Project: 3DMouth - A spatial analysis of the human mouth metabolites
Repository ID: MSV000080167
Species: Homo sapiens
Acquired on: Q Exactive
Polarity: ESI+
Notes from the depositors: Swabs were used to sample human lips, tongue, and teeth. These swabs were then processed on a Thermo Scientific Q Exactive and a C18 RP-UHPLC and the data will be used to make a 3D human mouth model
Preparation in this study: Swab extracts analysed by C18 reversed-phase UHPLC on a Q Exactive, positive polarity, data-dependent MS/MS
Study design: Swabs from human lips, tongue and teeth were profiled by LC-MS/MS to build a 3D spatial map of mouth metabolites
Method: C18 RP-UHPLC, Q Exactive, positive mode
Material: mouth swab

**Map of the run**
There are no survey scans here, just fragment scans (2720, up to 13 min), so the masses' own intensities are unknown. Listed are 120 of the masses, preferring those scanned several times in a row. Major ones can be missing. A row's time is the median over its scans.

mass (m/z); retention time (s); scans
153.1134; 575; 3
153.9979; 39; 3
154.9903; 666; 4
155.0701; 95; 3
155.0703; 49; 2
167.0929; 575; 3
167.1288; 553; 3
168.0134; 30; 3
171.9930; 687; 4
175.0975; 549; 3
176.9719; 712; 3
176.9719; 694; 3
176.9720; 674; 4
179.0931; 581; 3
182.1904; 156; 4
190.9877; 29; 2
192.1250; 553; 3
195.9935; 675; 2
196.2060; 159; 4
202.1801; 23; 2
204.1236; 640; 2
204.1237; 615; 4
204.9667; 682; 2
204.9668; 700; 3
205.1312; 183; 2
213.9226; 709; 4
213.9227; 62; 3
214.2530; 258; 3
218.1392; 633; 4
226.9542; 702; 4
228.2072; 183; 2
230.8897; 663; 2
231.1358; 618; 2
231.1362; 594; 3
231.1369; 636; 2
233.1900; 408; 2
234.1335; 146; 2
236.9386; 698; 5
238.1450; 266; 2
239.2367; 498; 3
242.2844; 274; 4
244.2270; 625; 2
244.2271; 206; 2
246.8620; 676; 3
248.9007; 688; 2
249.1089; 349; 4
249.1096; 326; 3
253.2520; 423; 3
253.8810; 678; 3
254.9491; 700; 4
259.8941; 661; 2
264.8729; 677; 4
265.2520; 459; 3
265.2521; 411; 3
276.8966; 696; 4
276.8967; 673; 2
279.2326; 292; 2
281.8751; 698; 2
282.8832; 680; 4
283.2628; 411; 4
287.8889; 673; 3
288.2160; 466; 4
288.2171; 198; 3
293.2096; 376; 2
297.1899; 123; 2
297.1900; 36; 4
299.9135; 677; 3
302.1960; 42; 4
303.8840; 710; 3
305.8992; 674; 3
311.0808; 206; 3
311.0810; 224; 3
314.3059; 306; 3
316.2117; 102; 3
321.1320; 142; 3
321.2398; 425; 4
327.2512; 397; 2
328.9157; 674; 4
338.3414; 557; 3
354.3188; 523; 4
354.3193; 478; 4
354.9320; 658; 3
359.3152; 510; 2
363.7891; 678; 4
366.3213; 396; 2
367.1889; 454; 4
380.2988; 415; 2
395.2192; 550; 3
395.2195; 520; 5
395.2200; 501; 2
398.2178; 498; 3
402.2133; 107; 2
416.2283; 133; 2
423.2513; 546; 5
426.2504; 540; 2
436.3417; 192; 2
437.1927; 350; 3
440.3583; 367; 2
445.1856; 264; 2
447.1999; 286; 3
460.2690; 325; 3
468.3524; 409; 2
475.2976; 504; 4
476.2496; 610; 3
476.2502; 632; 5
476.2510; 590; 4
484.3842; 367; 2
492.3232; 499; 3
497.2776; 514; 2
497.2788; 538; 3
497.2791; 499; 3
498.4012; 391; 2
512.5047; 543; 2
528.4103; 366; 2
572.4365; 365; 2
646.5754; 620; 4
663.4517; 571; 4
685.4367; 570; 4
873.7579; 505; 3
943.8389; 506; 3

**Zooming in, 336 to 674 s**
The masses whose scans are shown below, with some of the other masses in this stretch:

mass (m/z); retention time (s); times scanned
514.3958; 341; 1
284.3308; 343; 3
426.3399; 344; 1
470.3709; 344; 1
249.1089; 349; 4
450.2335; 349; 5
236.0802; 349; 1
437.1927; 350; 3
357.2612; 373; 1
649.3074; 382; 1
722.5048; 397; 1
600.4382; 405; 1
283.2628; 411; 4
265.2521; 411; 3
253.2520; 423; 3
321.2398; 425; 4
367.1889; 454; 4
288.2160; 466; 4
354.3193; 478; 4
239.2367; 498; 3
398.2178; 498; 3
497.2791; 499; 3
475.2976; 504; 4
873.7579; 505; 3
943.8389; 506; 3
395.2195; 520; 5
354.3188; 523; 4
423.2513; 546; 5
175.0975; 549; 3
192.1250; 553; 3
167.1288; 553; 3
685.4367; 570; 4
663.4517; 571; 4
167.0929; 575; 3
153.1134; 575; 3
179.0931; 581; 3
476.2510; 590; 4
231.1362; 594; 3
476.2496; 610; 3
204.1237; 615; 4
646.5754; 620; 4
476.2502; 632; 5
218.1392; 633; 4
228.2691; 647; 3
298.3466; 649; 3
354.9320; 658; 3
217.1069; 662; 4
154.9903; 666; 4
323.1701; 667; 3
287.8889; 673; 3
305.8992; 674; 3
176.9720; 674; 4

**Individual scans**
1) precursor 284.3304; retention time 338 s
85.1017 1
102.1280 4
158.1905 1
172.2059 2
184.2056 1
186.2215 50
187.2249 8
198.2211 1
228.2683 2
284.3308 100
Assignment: Fragment formulas: 186.2215 C12H28N+, 102.1280 C6H16N+. Ion formula probably C19H42N+. Estimated probability 0.77.

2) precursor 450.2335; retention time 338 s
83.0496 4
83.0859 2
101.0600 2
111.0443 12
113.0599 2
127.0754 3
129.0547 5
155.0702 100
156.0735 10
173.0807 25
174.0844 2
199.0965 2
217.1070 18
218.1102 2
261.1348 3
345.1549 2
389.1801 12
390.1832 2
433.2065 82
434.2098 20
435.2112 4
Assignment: Neutral losses: NH3 to 433.2065. [M+NH4]+ of C20H32O10, probably 1,4,7,14,17,20-hexaoxacyclohexacosane-8,13,21,26-tetrone, O=C1CCCCC(=O)OCCOCCOC(=O)CCCCC(=O)OCCOCCO1. Estimated probability 0.74. Likely class: Carboxylic acids and derivatives.
Structure candidates for C20H32O10 [M+NH4]+, most likely first: 1,4,7,14,17,20-hexaoxacyclohexacosane-8,13,21,26-tetrone, O=C1CCCCC(=O)OCCOCCOC(=O)CCCCC(=O)OCCOCCO1: 0.74; none of these: 0.26

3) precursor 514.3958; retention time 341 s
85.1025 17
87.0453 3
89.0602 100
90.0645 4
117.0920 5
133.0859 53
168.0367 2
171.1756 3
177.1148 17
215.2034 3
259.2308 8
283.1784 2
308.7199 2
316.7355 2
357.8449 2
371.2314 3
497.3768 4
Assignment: [M+NH4]+ of C25H52O9; best candidate, uncertain: CCCCCCCCCOCCOCCOCCOCCOCCOCCOCCOCCO. Estimated probability 0.64. Likely class: Organooxygen compounds.
Structure candidates for C25H52O9 [M+NH4]+, most likely first: CCCCCCCCCOCCOCCOCCOCCOCCOCCOCCOCCO: 0.64; none of these: 0.36

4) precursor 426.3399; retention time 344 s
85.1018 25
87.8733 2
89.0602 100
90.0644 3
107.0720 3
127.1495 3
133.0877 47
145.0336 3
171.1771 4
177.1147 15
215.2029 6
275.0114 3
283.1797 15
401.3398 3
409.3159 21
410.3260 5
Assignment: Neutral losses: NH3 to 409.3159. [M+NH4]+ of C21H44O7; best candidate, uncertain: CCCCCCCCCOCCOCCOCCOCCOCCOCCO. Estimated probability 0.65. Likely class: Organooxygen compounds.
Structure candidates for C21H44O7 [M+NH4]+, most likely first: CCCCCCCCCOCCOCCOCCOCCOCCOCCO: 0.65; none of these: 0.35

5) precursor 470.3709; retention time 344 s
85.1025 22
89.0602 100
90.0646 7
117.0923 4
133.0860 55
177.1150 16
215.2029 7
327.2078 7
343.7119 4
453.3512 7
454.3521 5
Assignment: Peaks explained: 215.2029 C13H27O2+, 133.0860 C6H13O3+, 89.0602 C4H9O2+, 85.1025 C6H13+. [M+NH4]+ of C23H48O8; best candidate, uncertain: CCCCCCCCCOCCOCCOCCOCCOCCOCCOCCO. Estimated probability 0.61. Likely class: Organooxygen compounds.
Structure candidates for C23H48O8 [M+NH4]+, most likely first: CCCCCCCCCOCCOCCOCCOCCOCCOCCOCCO: 0.61; none of these: 0.39

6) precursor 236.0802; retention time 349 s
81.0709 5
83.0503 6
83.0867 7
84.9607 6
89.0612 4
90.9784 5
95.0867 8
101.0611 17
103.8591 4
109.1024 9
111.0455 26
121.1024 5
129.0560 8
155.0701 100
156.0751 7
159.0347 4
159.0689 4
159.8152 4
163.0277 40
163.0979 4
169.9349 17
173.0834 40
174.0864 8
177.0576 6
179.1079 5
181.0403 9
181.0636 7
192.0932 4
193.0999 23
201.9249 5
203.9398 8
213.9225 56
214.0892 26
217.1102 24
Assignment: By mass alone: 83.0867 C6H11+. Formula: undetermined. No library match.

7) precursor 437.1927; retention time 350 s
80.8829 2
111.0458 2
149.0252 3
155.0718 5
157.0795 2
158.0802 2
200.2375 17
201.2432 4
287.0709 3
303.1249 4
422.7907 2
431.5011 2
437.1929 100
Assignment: Ion formula probably C24H30NaO6+. This scan alone may not settle the call.

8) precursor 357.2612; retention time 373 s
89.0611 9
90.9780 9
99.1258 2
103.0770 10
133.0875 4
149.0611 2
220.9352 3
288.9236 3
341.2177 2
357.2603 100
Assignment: C18H38NaO5+; most likely C18H38O5 as [M+Na]+. No structure assigned. Estimated probability 0.91. Likely class: Organooxygen compounds. Another ion of the same compound would help confirm this.

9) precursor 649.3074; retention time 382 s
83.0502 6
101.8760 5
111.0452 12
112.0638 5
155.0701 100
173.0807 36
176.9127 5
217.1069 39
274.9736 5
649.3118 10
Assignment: Ion formula C30H49O15+; adduct and structure open. Another ion of the same compound would help confirm this. Estimated probability 0.91.

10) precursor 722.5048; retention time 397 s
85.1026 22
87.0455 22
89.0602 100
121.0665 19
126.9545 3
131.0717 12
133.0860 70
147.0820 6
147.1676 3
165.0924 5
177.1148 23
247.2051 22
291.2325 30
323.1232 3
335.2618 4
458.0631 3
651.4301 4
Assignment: Peaks explained: 291.2325 C19H31O2+, 133.0860 C6H13O3+, 89.0602 C4H9O2+, 85.1026 C6H13+. Ion formula C37H72NO12+; adduct and structure open. Estimated probability 0.98. Likely class: Phenol ethers.

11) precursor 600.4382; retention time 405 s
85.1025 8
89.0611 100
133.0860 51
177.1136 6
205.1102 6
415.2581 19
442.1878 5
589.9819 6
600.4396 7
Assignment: Fragments: 415.2581 C18H39O10+, 177.1136 C8H17O4+, 133.0860 C6H13O3+, 89.0611 C4H9O2+, 85.1025 C6H13+. C29H62NO11+; most likely C29H58O11 as [M+NH4]+. No structure assigned. Estimated probability 0.95.
Structure candidates for C29H58O11 [M+NH4]+, most likely first: CCCCCCCCCCCOCCOCCOCCOCCOCCOCCOCCOCCOCC(=O)O (in silico): 0.15; CCCCCCCCCCC(=O)OCCOCCOCCOCCOCCOCCOCCOCCOCCO (in silico): 0.04; none of these: 0.81

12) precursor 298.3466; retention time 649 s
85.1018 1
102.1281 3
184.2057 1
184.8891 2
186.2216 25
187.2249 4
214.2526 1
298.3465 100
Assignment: Assigned ions: 186.2216 C12H28N+, 102.1281 C6H16N+. Ion formula C20H44N+; adduct and structure open. Estimated probability 0.97. Likely class: Organonitrogen compounds.

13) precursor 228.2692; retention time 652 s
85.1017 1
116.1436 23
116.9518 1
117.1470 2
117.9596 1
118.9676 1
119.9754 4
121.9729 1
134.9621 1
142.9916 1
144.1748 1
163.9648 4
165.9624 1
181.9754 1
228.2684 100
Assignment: Ion formula C15H34N+; adduct and structure open. Estimated probability 1.00. Likely class: Organonitrogen compounds.

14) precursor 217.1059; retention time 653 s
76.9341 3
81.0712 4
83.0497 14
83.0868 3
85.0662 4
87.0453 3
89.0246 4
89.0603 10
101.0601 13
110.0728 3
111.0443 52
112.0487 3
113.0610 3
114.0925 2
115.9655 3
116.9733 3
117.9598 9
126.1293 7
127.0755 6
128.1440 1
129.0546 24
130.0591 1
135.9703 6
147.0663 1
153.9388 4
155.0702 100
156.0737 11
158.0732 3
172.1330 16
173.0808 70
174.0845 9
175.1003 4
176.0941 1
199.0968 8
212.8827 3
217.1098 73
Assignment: Fragments: 173.0808 C8H13O4+, 155.0702 C8H11O3+, 129.0546 C6H9O3+, 111.0443 C6H7O2+. Ion formula C10H17O5+; adduct and structure open. Estimated probability 0.99.

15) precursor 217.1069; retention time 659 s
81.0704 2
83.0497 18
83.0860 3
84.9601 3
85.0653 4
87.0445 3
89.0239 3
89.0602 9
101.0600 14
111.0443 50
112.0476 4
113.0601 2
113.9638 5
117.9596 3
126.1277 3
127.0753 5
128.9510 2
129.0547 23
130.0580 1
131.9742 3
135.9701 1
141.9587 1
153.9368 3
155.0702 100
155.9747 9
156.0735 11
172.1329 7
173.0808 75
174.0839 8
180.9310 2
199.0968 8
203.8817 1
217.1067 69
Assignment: Ion formula C10H17O5+; adduct and structure open. Estimated probability 0.99.

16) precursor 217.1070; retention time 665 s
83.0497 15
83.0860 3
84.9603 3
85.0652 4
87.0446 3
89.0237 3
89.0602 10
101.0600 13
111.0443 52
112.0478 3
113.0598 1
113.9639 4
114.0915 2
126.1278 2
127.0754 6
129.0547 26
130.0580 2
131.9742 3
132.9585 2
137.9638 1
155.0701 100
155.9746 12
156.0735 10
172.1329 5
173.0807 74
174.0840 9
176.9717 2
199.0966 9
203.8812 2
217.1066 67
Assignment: Ion formula C10H17O5+; adduct and structure open. Estimated probability 0.99.

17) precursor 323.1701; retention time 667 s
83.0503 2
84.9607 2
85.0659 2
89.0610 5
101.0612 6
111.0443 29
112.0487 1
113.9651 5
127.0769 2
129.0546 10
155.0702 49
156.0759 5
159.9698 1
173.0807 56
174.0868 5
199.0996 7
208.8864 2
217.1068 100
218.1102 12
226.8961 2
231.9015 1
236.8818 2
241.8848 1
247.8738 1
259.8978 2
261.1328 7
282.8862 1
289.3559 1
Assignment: Assigned product ions: 261.1328 C12H21O6+, 217.1068 C10H17O5+, 173.0807 C8H13O4+, 155.0702 C8H11O3+, 129.0546 C6H9O3+, 111.0443 C6H7O2+. Ion formula C14H27O8+; adduct and structure open. Estimated probability 0.98. Likely class: Fatty Acyls.

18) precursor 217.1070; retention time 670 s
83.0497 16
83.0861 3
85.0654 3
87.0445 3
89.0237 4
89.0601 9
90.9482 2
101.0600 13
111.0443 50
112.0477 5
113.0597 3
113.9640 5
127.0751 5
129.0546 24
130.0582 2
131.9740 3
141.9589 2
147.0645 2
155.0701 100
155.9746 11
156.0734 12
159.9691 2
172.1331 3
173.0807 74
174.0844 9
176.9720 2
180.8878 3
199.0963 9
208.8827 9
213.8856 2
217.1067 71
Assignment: Ion formula C10H17O5+; adduct and structure open. Estimated probability 0.99.

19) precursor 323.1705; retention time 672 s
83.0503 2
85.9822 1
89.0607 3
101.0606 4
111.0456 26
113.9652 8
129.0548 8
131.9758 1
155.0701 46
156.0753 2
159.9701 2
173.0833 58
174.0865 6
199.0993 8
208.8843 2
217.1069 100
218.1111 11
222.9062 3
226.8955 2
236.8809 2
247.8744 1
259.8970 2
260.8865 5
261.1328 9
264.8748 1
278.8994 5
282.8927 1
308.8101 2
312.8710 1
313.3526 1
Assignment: Fragments: 261.1328 C12H21O6+, 217.1069 C10H17O5+, 173.0833 C8H13O4+, 155.0701 C8H11O3+, 129.0548 C6H9O3+, 111.0456 C6H7O2+. Ion formula C14H27O8+; adduct and structure open. Estimated probability 0.98. Likely class: Fatty Acyls.

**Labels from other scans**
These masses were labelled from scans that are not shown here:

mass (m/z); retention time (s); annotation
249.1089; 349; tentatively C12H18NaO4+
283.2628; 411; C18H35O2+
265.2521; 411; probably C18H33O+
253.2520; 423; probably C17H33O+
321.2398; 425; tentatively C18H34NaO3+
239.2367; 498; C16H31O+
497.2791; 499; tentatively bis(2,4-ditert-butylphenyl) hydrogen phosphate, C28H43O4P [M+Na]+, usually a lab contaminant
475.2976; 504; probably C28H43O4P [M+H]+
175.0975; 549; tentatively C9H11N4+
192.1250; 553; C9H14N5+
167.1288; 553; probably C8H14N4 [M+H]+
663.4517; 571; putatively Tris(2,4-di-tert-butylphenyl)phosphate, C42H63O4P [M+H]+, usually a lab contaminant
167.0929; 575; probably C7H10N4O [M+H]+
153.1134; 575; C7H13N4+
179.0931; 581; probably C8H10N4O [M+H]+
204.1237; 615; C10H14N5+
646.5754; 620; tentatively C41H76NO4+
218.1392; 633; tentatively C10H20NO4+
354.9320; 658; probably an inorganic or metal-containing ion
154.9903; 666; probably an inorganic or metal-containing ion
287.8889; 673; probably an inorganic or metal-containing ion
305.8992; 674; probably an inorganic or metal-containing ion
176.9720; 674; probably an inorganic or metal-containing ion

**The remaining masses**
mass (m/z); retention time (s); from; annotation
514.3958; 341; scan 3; tentatively CCCCCCCCCOCCOCCOCCOCCOCCOCCOCCOCCO, C25H52O9 [M+NH4]+, usually a lab contaminant
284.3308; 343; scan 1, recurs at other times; tentatively C19H42N+ (perhaps background, or a peak's tail)
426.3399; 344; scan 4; tentatively CCCCCCCCCOCCOCCOCCOCCOCCOCCO, C21H44O7 [M+NH4]+, usually a lab contaminant
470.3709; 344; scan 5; tentatively CCCCCCCCCOCCOCCOCCOCCOCCOCCOCCO, C23H48O8 [M+NH4]+, usually a lab contaminant
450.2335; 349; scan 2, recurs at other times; likely 1,4,7,14,17,20-hexaoxacyclohexacosane-8,13,21,26-tetrone, C20H32O10 [M+NH4]+, usually a lab contaminant (perhaps background, or a peak's tail)
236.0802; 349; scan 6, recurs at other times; unassigned (perhaps background, or a peak's tail)
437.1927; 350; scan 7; tentatively C24H30NaO6+
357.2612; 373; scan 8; probably C18H38O5 [M+Na]+
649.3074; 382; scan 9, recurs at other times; probably C30H49O15+ (perhaps background, or a peak's tail)
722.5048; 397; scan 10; C37H72NO12+
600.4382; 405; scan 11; probably C29H58O11 [M+NH4]+
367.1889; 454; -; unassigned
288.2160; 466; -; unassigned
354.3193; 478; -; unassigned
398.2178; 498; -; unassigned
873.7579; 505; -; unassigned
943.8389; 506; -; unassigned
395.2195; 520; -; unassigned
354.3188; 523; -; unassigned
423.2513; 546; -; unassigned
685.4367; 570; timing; probably [M+Na]+ of the molecule that gives 663.4517 (putatively Tris(2,4-di-tert-butylphenyl)phosphate), usually a lab contaminant
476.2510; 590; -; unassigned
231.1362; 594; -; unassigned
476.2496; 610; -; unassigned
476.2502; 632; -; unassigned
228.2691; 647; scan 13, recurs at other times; C15H34N+ (perhaps background, or a peak's tail)
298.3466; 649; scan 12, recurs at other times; C20H44N+ (perhaps background, or a peak's tail)
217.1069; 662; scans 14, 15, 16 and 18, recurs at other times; C10H17O5+ (perhaps background, or a peak's tail)
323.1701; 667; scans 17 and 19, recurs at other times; C14H27O8+ (perhaps background, or a peak's tail)

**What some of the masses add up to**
- At 571 s, 2 masses probably come from one molecule, putatively Tris(2,4-di-tert-butylphenyl)phosphate (C42H63O4P), usually a lab contaminant: 663.4517 [M+H]+ and 685.4367 [M+Na]+.